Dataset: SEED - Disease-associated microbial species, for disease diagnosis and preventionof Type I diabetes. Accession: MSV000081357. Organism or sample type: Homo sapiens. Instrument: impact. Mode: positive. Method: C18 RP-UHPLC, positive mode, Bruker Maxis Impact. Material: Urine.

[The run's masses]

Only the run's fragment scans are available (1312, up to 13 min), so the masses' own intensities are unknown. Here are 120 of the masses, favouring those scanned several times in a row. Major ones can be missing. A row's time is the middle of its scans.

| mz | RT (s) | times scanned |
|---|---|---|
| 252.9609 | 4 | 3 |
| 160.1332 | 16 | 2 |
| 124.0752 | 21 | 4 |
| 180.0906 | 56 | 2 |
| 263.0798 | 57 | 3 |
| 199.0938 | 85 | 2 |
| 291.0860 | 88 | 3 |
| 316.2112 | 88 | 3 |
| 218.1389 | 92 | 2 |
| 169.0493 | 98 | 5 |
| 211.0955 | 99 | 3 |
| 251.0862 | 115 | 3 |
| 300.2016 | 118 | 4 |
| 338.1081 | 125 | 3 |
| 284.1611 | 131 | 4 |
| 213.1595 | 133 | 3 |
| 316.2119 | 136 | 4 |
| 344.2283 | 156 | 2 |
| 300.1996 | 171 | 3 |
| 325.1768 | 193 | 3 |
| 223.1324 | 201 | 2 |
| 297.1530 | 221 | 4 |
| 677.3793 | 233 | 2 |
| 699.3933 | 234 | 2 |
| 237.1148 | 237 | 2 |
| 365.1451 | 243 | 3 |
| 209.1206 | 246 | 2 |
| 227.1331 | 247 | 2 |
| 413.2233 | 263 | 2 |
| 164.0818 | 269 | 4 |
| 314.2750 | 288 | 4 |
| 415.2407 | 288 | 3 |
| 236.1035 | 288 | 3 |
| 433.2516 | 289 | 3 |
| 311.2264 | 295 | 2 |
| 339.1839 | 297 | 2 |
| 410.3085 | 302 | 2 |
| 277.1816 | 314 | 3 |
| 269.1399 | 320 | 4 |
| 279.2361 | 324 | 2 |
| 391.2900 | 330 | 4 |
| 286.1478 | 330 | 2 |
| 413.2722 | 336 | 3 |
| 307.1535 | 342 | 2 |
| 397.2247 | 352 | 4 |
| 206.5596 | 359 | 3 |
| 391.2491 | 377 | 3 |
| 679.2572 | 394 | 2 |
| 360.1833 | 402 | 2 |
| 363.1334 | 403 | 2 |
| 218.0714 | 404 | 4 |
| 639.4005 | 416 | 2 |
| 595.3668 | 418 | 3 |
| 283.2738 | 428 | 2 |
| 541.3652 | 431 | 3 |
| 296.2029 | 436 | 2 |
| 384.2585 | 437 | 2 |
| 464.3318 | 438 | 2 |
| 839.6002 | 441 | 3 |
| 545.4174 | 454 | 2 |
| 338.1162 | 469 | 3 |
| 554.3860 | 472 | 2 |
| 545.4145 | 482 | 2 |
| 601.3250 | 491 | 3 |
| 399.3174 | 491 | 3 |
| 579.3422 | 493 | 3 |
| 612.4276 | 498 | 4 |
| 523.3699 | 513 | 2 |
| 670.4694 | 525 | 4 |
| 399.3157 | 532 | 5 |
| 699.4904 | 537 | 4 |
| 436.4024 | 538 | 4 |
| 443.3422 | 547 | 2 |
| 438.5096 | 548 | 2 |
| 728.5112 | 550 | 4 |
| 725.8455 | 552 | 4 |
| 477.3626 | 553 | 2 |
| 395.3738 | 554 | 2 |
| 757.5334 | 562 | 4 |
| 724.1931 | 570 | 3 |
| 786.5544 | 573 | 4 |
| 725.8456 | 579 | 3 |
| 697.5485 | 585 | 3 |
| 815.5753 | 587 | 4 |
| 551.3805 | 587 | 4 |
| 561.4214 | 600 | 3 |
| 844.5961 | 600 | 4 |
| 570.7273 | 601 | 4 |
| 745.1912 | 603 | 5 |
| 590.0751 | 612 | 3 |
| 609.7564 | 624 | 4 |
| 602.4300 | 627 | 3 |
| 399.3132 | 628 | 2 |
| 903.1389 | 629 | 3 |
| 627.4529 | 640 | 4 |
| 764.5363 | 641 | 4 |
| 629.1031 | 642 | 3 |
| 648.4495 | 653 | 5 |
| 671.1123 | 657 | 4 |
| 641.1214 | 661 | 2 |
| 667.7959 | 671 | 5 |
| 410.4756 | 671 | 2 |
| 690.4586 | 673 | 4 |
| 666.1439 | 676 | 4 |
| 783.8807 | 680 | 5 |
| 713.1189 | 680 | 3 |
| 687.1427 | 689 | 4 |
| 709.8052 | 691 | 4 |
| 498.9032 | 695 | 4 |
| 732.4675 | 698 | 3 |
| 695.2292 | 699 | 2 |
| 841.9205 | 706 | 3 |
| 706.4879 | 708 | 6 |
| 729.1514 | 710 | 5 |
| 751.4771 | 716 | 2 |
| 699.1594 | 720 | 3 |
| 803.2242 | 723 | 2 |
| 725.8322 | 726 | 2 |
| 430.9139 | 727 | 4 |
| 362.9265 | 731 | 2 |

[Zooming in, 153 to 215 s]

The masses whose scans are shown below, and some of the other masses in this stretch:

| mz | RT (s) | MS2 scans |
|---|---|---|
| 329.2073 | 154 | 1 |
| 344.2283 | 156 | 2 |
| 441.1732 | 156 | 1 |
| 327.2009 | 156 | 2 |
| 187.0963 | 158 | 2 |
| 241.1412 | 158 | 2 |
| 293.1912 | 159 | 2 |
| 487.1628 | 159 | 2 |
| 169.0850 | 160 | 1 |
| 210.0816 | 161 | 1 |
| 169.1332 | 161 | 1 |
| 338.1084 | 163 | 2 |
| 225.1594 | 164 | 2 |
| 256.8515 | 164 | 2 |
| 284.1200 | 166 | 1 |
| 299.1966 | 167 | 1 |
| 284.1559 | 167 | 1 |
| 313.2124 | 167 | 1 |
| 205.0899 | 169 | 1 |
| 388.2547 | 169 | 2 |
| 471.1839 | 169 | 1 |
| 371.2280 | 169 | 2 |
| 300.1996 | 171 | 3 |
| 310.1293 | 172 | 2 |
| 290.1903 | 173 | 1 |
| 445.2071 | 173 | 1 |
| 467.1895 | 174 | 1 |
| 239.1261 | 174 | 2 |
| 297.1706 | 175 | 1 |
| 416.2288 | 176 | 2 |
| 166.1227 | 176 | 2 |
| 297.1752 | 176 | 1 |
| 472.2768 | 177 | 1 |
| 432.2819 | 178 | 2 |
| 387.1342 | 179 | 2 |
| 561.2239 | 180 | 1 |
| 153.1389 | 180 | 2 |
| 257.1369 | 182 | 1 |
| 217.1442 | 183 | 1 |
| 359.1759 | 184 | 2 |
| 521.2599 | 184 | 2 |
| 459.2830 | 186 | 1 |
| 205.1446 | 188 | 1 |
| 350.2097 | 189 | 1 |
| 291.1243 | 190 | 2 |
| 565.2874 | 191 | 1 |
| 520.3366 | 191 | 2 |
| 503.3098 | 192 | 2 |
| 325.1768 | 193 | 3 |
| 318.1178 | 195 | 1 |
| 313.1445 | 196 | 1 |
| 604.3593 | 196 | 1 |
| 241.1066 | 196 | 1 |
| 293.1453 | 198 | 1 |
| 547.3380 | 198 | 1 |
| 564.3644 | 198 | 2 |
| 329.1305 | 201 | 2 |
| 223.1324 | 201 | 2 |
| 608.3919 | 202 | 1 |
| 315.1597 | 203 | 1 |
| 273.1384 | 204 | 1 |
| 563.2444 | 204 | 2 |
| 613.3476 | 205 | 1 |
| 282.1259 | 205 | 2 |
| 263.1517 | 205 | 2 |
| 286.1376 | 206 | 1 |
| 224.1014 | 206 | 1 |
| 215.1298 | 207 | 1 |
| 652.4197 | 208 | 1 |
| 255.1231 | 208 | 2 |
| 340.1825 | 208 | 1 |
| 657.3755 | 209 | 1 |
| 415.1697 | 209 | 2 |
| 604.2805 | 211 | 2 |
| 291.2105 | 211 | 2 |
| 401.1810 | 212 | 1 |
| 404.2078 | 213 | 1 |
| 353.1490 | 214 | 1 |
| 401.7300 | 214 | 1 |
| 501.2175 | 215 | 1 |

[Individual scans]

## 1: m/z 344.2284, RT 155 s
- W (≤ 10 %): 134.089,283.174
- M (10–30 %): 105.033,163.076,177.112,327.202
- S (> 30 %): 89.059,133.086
Best structure, with high confidence: heptaethylene glycol, OCCOCCOCCOCCOCCOCCOCCO (C14H30O8, [M+NH4]+).
Peaks: 89.059 = C4H9O2+ from *CCOCCO; 105.033 = C7H5O+; 133.086 = C6H13O3+ from *CCOCCOCCO; 163.076 = C10H11O2+; 177.112 = C8H17O4+ from *CCOCCOCCOCCO; 283.174 = C12H27O7+ from *OCCOCCOCCOCCOCCOCCO; 327.202 = C14H31O8+ loss of NH3
Candidates for C14H30O8 [M+NH4]+, with the chance of each: heptaethylene glycol, OCCOCCOCCOCCOCCOCCOCCO (0.92); something else (0.08)

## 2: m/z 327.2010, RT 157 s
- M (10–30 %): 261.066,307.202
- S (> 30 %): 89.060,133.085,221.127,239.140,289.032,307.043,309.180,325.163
Appears at about the same time as scan 1, and the two masses fit one molecule, C14H30O8, as [M+NH4]+ there and [M+H]+ here. Likely heptaethylene glycol, OCCOCCOCCOCCOCCOCCOCCO (C14H30O8, [M+H]+). Much of the strong signal is not assigned to this ion.

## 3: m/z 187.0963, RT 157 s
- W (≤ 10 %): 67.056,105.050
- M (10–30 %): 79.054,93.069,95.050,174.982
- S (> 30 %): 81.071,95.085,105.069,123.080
Likely formula C9H14O4 ([M+H]+, ion C9H15O4+).
Peaks: 67.056 = C5H7+; 79.054 = C6H7+; 81.071 = C6H9+; 93.069 = C7H9+ loss of C2H6O4; 95.050 = C6H7O+ loss of C3H8O3; 95.085 = C7H11+ loss of C2H4O4; 105.069 = C8H9+; 123.080 = C8H11O+ loss of CH2O2 + H2O

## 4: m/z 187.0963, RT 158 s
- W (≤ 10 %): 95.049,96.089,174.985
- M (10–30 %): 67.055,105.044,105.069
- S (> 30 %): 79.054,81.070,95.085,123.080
Likely formula C9H14O4 ([M+H]+, ion C9H15O4+).
Peaks: 67.055 = C5H7+; 79.054 = C6H7+; 81.070 = C6H9+; 95.049 = C6H7O+ loss of C3H8O3; 95.085 = C7H11+ loss of C2H4O4; 105.069 = C8H9+; 123.080 = C8H11O+ loss of CH2O2 + H2O

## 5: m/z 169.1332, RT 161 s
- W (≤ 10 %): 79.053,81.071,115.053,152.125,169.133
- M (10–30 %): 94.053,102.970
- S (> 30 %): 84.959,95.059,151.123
Likely formula C9H16N2O ([M+H]+, ion C9H17N2O+).
Peaks: 79.053 = C6H7+ loss of C3H10N2O; 81.071 = C6H9+ loss of C3H8N2O; 95.059 = C5H7N2+ loss of C4H10O; 151.123 = C9H15N2+ loss of H2O; 169.133 = C9H17N2O+ (precursor)
Candidates for C9H16N2O [M+H]+, with the chance of each: (2-pentyl-1H-imidazol-5-yl)methanol, CCCCCc1ncc(CO)[nH]1 (0.49); (5-pentyl-1H-imidazol-2-yl)methanol, CCCCCc1cnc(CO)[nH]1 (0.08); [2-(3-methylbutyl)-1H-imidazol-5-yl]methanol, CC(C)CCc1ncc(CO)[nH]1 (0.03); something else (0.40)

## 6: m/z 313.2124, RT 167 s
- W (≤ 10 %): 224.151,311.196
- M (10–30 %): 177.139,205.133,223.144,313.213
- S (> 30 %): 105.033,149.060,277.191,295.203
Tentative composition C16H29N2O4+.
Peaks: 105.033 = C7H5O+; 149.060 = C9H9O2+; 177.139 = C11H17N2+; 223.144 = C12H19N2O2+ loss of C4H10O2; 277.191 = C16H25N2O2+ loss of 2 H2O; 295.203 = C16H27N2O3+ loss of H2O; 313.213 = C16H29N2O4+ (precursor)
Candidates for C16H28N2O4 [M+H]+, with the chance of each: 3-[3,5,6-tris(3-hydroxypropyl)pyrazin-2-yl]propan-1-ol, OCCCc1nc(CCCO)c(CCCO)nc1CCCO (0.24); 2-[5-(3,4-dihydroxyhexan-2-yl)pyrazin-2-yl]hexane-3,4-diol, CCC(O)C(O)C(C)c1cnc(C(C)C(O)C(O)CC)cn1 (0.16); 3-[3,5,6-tris(3-hydroxypropyl)pyridazin-4-yl]propan-1-ol, OCCCc1nnc(CCCO)c(CCCO)c1CCCO (0.05); 1-[3,5,6-tris(1-hydroxypropyl)pyridazin-4-yl]propan-1-ol, CCC(O)c1nnc(C(O)CC)c(C(O)CC)c1C(O)CC (0.05); something else (0.50)

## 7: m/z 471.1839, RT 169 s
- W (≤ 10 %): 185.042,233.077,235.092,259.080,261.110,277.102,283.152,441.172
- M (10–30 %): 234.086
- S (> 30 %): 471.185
Likely formula C20H32O11 ([M+Na]+, ion C20H32NaO11+).
Peaks: 185.042 = C6H10NaO5+; 233.077 = C11H14NaO4+; 261.110 = C13H18NaO4+; 277.102 = C13H18NaO5+; 441.172 = C19H30NaO10+ loss of CH2O; 471.185 = C20H32NaO11+ (precursor)
Candidates for C20H32O11 [M+Na]+, with the chance of each: COc1cc(CCCO)cc(OC)c1OC(CO)COC1OC(CO)C(O)C(O)C1O (in silico) (0.16); COc1cc(OC(CO)COC2OC(CO)C(O)C(O)C2O)c(OC)cc1CCCO (0.08); something else (0.76)

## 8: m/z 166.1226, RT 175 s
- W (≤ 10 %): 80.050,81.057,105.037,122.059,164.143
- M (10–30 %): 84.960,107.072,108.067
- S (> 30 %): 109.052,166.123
Composition C10H16NO+; not identified further.
Peaks: 80.050 = C5H6N+ loss of C5H10O; 122.059 = C7H8NO+ loss of C3H8; 166.123 = C10H16NO+ (precursor)

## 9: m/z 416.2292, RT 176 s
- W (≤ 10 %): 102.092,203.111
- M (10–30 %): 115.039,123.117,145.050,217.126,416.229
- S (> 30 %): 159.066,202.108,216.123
Likely formula C20H33NO8 ([M+H]+, ion C20H34NO8+).
Peaks: 102.092 = C5H12NO+; 115.039 = C5H7O3+; 123.117 = C9H15+; 145.050 = C6H9O4+; 159.066 = C7H11O4+; 202.108 = C9H16NO4+; 216.123 = C10H18NO4+; 416.229 = C20H34NO8+ (precursor)
Candidates for C20H33NO8 [M+H]+, with the chance of each: COC(=O)CCC(=O)OCCN1C(C)(C)CC(OC(=O)CCC(=O)O)CC1(C)C (in silico) (0.17); something else (0.83)

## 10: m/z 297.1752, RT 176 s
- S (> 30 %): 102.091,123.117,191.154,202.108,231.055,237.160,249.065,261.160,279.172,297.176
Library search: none. Formula: undetermined.

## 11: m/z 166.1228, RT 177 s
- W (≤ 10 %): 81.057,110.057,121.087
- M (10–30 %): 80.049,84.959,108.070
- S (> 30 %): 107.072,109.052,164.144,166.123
Composition C10H16NO+; not identified further.
Peaks: 80.049 = C5H6N+ loss of C5H10O; 166.123 = C10H16NO+ (precursor)

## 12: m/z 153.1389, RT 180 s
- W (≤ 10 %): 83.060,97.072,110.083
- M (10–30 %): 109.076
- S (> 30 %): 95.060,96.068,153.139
Composition C9H17N2+; not identified further.
Peaks: 83.060 = C4H7N2+ loss of C5H10; 95.060 = C5H7N2+ loss of C4H10; 109.076 = C6H9N2+ loss of C3H8; 153.139 = C9H17N2+ (precursor)

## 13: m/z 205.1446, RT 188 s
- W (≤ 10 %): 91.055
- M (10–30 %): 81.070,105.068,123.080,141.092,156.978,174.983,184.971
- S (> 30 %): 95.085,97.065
Likely formula C10H20O4 ([M+H]+, ion C10H21O4+).
Peaks: 81.070 = C6H9+; 91.055 = C7H7+; 95.085 = C7H11+; 97.065 = C6H9O+; 105.068 = C8H9+; 123.080 = C8H11O+; 141.092 = C8H13O2+

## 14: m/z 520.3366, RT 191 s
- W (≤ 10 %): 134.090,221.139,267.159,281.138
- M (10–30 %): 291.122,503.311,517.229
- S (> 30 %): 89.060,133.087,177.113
C22H46O12, [M+NH4]+: undecaethylene glycol or an isomer (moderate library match). OCCOCCOCCOCCOCCOCCOCCOCCOCCOCCOCCO.
Peaks: 89.060 = C4H9O2+; 133.087 = C6H13O3+; 177.113 = C8H17O4+; 221.139 = C10H21O5+; 503.311 = C22H47O12+ loss of NH3

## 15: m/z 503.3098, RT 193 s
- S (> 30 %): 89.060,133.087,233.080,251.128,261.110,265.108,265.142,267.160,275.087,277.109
Comes out with scan 14, and the two masses fit one molecule, C22H46O12, as [M+NH4]+ there and [M+H]+ here. Likely undecaethylene glycol, OCCOCCOCCOCCOCCOCCOCCOCCOCCOCCOCCO (C22H46O12, [M+H]+).

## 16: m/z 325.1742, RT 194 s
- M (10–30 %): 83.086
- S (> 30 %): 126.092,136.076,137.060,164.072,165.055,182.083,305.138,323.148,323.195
Tentative composition C16H25N2O5+. This spectrum alone may not be enough to confirm it.
Peaks: 83.086 = C6H11+; 126.092 = C7H12NO+; 136.076 = C8H10NO+; 137.060 = C8H9O2+; 164.072 = C9H10NO2+; 165.055 = C9H9O3+; 182.083 = C9H12NO3+

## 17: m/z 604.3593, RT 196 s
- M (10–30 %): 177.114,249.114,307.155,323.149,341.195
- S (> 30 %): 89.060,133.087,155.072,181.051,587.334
Likely formula C26H50O14 ([M+NH4]+, ion C26H54NO14+). A better scan would help confirm this.
Peaks: 89.060 = C4H9O2+; 133.087 = C6H13O3+; 155.072 = C8H11O3+; 177.114 = C8H17O4+; 181.051 = C9H9O4+; 249.114 = C14H17O4+; 307.155 = C17H23O5+; 323.149 = C17H23O6+; 587.334 = C26H51O14+ loss of NH3

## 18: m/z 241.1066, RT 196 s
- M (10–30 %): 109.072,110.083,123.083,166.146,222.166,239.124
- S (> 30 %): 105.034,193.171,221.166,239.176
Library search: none. Formula: undetermined.

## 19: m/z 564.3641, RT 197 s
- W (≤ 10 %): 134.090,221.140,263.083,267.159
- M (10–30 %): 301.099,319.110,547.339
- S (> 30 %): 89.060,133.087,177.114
Tentative composition C24H54NO13+. A better scan would help confirm this.
Peaks: 89.060 = C4H9O2+; 133.087 = C6H13O3+; 177.114 = C8H17O4+; 221.140 = C10H21O5+; 267.159 = C15H23O4+; 547.339 = C24H51O13+ loss of NH3

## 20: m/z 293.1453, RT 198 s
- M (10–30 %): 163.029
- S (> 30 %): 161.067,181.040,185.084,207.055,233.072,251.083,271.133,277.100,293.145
Tentative composition C13H22N2NaO4+. A better scan would help confirm this. Much of the strong signal is not assigned to this ion.

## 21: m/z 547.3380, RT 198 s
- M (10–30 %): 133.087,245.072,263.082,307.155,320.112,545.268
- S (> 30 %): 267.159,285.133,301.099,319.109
Composition C24H51O13+; not identified further. A better scan would help confirm this. Much of the strong signal is not assigned to this ion.

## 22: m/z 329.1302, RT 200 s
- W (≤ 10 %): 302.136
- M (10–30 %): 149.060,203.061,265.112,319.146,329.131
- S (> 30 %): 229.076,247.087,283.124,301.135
Likely metal adduct ion.

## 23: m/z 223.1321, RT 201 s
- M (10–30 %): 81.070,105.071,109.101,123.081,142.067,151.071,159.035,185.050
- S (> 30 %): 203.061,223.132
Tentative composition C11H20NaO3+.

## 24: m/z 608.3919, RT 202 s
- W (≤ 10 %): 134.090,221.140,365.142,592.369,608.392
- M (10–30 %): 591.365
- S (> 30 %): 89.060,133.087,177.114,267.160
Tentatively HO-PEG13-OH, OCCOCCOCCOCCOCCOCCOCCOCCOCCOCCOCCOCCOCCO (C26H54O14, [M+NH4]+).
Peaks: 89.060 = C4H9O2+; 133.087 = C6H13O3+; 177.114 = C8H17O4+; 221.140 = C10H21O5+; 267.160 = C15H23O4+; 591.365 = C26H55O14+ loss of NH3; 608.392 = C26H58NO14+ (precursor)
Candidates for C26H54O14 [M+NH4]+, with the chance of each: HO-PEG13-OH, OCCOCCOCCOCCOCCOCCOCCOCCOCCOCCOCCOCCOCCO (0.61); something else (0.39)

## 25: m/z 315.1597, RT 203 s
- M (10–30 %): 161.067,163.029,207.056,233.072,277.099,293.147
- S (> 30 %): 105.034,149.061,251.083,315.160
Tentative composition C19H23O4+.

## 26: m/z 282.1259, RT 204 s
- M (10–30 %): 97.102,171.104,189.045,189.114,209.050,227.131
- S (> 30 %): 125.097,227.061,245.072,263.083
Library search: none. Formula: undetermined. Fragments with one fitting formula: 97.102 C7H13+.

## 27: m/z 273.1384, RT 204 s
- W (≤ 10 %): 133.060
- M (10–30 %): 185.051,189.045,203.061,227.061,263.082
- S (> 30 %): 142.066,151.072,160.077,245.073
Probably not a sample metabolite as such: calcium adduct ion, CaC12H25O4+.

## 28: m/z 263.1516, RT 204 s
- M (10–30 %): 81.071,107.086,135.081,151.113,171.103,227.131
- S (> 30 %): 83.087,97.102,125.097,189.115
Likely the lipid MG 9:1;O2 (C12H22O6, [M+H]+).
Peaks: 81.071 = C6H9+; 83.087 = C6H11+; 97.102 = C7H13+; 107.086 = C8H11+; 125.097 = C8H13O+; 135.081 = C9H11O+; 151.113 = C10H15O+; 171.103 = C9H15O3+ loss of C3H8O3; 227.131 = C12H19O4+ loss of 2 H2O

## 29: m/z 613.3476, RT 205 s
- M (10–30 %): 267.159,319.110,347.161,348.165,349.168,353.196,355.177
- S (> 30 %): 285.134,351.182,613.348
Comes out with scan 24, and the two masses fit one molecule, C26H54O14, as [M+NH4]+ there and [M+Na]+ here. The ion is then C26H54NaO14+.

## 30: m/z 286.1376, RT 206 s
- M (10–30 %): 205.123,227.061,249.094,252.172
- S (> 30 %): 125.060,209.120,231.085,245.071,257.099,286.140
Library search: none. Formula: undetermined.

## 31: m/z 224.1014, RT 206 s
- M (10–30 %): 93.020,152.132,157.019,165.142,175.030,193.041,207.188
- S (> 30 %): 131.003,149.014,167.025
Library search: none. Formula: undetermined.

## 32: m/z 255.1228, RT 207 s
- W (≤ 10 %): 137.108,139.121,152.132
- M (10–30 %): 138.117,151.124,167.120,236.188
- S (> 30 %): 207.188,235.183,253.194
Tentative composition C13H19O5+. A better scan would help confirm this. Much of the strong signal is not assigned to this ion.

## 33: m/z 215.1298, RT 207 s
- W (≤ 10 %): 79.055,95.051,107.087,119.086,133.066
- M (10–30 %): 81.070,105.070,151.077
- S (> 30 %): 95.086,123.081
Likely formula C11H18O4 ([M+H]+, ion C11H19O4+).
Peaks: 79.055 = C6H7+; 81.070 = C6H9+; 95.051 = C6H7O+; 95.086 = C7H11+; 105.070 = C8H9+; 107.087 = C8H11+; 119.086 = C9H11+; 123.081 = C8H11O+ loss of C3H8O3; 133.066 = C9H9O+; 151.077 = C9H11O2+

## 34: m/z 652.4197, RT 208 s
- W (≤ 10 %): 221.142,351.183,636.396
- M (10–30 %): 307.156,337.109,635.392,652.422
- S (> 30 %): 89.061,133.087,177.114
Tentatively HO-PEG14-OH, OCCOCCOCCOCCOCCOCCOCCOCCOCCOCCOCCOCCOCCOCCO (C28H58O15, [M+NH4]+). A better scan would help confirm this.
Peaks: 89.061 = C4H9O2+; 133.087 = C6H13O3+; 177.114 = C8H17O4+; 307.156 = C17H23O5+; 635.392 = C28H59O15+ loss of NH3
Candidates for C28H58O15 [M+NH4]+, with the chance of each: HO-PEG14-OH, OCCOCCOCCOCCOCCOCCOCCOCCOCCOCCOCCOCCOCCOCCO (0.53); something else (0.47)

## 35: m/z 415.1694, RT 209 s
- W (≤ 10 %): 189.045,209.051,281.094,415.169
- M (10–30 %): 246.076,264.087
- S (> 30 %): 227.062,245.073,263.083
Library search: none. Ranked ion formulas (unconfirmed): C22H27N2O4S+ 0.35.

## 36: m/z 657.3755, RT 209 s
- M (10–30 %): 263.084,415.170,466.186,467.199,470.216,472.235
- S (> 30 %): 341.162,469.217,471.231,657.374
Comes out with scan 34, and together they fit one molecule, C28H58O15, as [M+NH4]+ there and [M+Na]+ here. So this ion is probably C28H58NaO15+.

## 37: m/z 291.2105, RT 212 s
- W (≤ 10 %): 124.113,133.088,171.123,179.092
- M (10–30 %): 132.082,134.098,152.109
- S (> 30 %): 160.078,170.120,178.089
Tentative composition C17H27N2O2+. A better scan would help confirm this.
Peaks: 124.113 = C8H14N+; 132.082 = C9H10N+; 134.098 = C9H12N+; 152.109 = C9H14NO+; 160.078 = C10H10NO+; 170.120 = C9H16NO2+; 178.089 = C10H12NO2+

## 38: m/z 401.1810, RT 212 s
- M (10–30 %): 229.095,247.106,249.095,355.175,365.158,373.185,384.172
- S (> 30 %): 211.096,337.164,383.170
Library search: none. Formula: undetermined. Mass differences fit H2O to 383.170, CO to 373.185, CH2O2 to 355.175, CH2O2 + H2O to 337.164.

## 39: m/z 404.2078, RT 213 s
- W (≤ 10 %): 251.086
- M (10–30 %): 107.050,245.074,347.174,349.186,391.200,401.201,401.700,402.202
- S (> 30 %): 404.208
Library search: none. Formula: undetermined.

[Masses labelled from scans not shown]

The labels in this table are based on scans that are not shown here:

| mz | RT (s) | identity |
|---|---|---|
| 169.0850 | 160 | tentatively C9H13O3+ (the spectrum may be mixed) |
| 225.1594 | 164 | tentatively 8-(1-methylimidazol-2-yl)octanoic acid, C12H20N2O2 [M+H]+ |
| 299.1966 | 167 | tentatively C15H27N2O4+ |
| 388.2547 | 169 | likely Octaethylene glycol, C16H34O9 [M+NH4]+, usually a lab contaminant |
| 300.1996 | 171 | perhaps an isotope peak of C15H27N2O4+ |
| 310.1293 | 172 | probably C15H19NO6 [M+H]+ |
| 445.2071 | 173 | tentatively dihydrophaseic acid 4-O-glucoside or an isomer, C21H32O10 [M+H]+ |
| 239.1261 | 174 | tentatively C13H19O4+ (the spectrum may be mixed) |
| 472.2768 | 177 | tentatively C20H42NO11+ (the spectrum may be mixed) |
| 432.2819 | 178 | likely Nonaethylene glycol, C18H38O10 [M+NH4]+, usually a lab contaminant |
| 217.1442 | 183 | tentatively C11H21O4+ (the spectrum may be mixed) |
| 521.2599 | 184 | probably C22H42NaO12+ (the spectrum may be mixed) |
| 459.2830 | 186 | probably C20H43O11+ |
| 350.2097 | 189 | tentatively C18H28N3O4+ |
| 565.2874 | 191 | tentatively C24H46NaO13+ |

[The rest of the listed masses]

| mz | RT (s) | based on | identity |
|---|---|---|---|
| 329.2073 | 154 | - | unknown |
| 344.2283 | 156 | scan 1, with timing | probably [M+NH4]+ of the molecule that gives 327.2009 (likely heptaethylene glycol), usually a lab contaminant |
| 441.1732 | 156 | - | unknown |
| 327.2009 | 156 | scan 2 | likely heptaethylene glycol, C14H30O8 [M+H]+ (the spectrum may be mixed), usually a lab contaminant |
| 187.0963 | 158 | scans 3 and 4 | probably C9H14O4 [M+H]+ |
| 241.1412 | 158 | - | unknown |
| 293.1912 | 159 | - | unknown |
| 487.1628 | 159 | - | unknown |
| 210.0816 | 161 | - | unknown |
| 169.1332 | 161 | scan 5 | probably C9H16N2O [M+H]+ |
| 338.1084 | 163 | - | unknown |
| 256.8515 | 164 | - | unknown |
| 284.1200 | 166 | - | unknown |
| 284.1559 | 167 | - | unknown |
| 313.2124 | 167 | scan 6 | tentatively C16H29N2O4+ |
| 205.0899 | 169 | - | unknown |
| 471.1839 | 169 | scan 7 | probably C20H32O11 [M+Na]+ |
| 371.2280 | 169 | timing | probably [M+H]+ of the molecule that gives 388.2547 (likely Octaethylene glycol), usually a lab contaminant |
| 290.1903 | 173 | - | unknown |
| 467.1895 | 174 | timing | probably [M+Na]+ of the molecule that gives 445.2071 (tentatively dihydrophaseic acid 4-O-glucoside or an isomer) |
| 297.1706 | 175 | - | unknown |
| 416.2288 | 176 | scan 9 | probably C20H33NO8 [M+H]+ |
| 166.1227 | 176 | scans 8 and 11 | C10H16NO+ |
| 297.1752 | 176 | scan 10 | unknown |
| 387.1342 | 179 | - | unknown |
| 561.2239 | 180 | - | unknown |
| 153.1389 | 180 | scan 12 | C9H17N2+ |
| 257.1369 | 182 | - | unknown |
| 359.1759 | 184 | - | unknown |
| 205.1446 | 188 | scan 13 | probably C10H20O4 [M+H]+ |
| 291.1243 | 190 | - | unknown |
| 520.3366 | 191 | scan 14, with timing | probably [M+NH4]+ of the molecule that gives 503.3098 (likely undecaethylene glycol), usually a lab contaminant |
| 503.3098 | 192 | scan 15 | likely undecaethylene glycol, C22H46O12 [M+H]+, usually a lab contaminant |
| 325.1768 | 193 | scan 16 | tentatively C16H25N2O5+ |
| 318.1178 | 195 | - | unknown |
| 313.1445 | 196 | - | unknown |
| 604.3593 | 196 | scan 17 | probably C26H50O14 [M+NH4]+ |
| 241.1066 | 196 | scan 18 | unknown |
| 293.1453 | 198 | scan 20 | tentatively C13H22N2NaO4+ (the spectrum may be mixed) |
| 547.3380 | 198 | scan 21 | probably C24H51O13+ (the spectrum may be mixed) |
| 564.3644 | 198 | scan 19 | tentatively C24H54NO13+ |
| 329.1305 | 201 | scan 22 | probably a metal adduct ion |
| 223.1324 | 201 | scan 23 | tentatively C11H20NaO3+ |
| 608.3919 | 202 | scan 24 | tentatively HO-PEG13-OH, C26H54O14 [M+NH4]+, usually a lab contaminant |
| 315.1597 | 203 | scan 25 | tentatively C19H23O4+ |
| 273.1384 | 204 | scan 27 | probably a calcium adduct ion |
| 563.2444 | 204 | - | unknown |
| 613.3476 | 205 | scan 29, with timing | probably [M+Na]+ of the molecule that gives 608.3919 (tentatively HO-PEG13-OH), usually a lab contaminant |
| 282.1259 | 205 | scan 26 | unknown |
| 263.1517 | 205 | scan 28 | likely MG 9:1;O2, C12H22O6 [M+H]+ |
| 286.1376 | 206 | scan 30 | unknown |
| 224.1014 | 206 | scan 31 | unknown |
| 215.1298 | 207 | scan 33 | probably C11H18O4 [M+H]+ |
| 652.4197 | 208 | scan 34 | tentatively HO-PEG14-OH, C28H58O15 [M+NH4]+, usually a lab contaminant |
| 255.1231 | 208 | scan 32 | tentatively C13H19O5+ (the spectrum may be mixed) |
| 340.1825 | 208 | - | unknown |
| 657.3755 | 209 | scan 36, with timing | probably [M+Na]+ of the molecule that gives 652.4197 (tentatively HO-PEG14-OH), usually a lab contaminant |
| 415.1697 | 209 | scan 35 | unknown |
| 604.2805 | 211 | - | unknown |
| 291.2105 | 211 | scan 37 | tentatively C17H27N2O2+ |
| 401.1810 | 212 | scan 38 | unknown |
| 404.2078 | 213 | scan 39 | unknown |
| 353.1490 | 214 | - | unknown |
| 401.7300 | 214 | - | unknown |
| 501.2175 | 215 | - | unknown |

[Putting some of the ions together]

- At 156 s, 2 masses probably come from one molecule, likely heptaethylene glycol (C14H30O8), usually a lab contaminant: 327.2009 [M+H]+ and 344.2283 [M+NH4]+.
- At 169 s, 2 masses probably come from one molecule, likely Octaethylene glycol (C16H34O9), usually a lab contaminant: 388.2547 [M+NH4]+ and 371.2280 [M+H]+.
- At 173 s, 2 masses probably come from one molecule, tentatively dihydrophaseic acid 4-O-glucoside or an isomer (C21H32O10): 445.2071 [M+H]+ and 467.1895 [M+Na]+.
- At 192 s, 2 masses probably come from one molecule, likely undecaethylene glycol (C22H46O12), usually a lab contaminant: 503.3098 [M+H]+ and 520.3366 [M+NH4]+.
- At 202 s, 2 masses probably come from one molecule, tentatively HO-PEG13-OH (C26H54O14), usually a lab contaminant: 608.3919 [M+NH4]+ and 613.3476 [M+Na]+.
- At 208 s, 2 masses probably come from one molecule, tentatively HO-PEG14-OH (C28H58O15), usually a lab contaminant: 652.4197 [M+NH4]+ and 657.3755 [M+Na]+.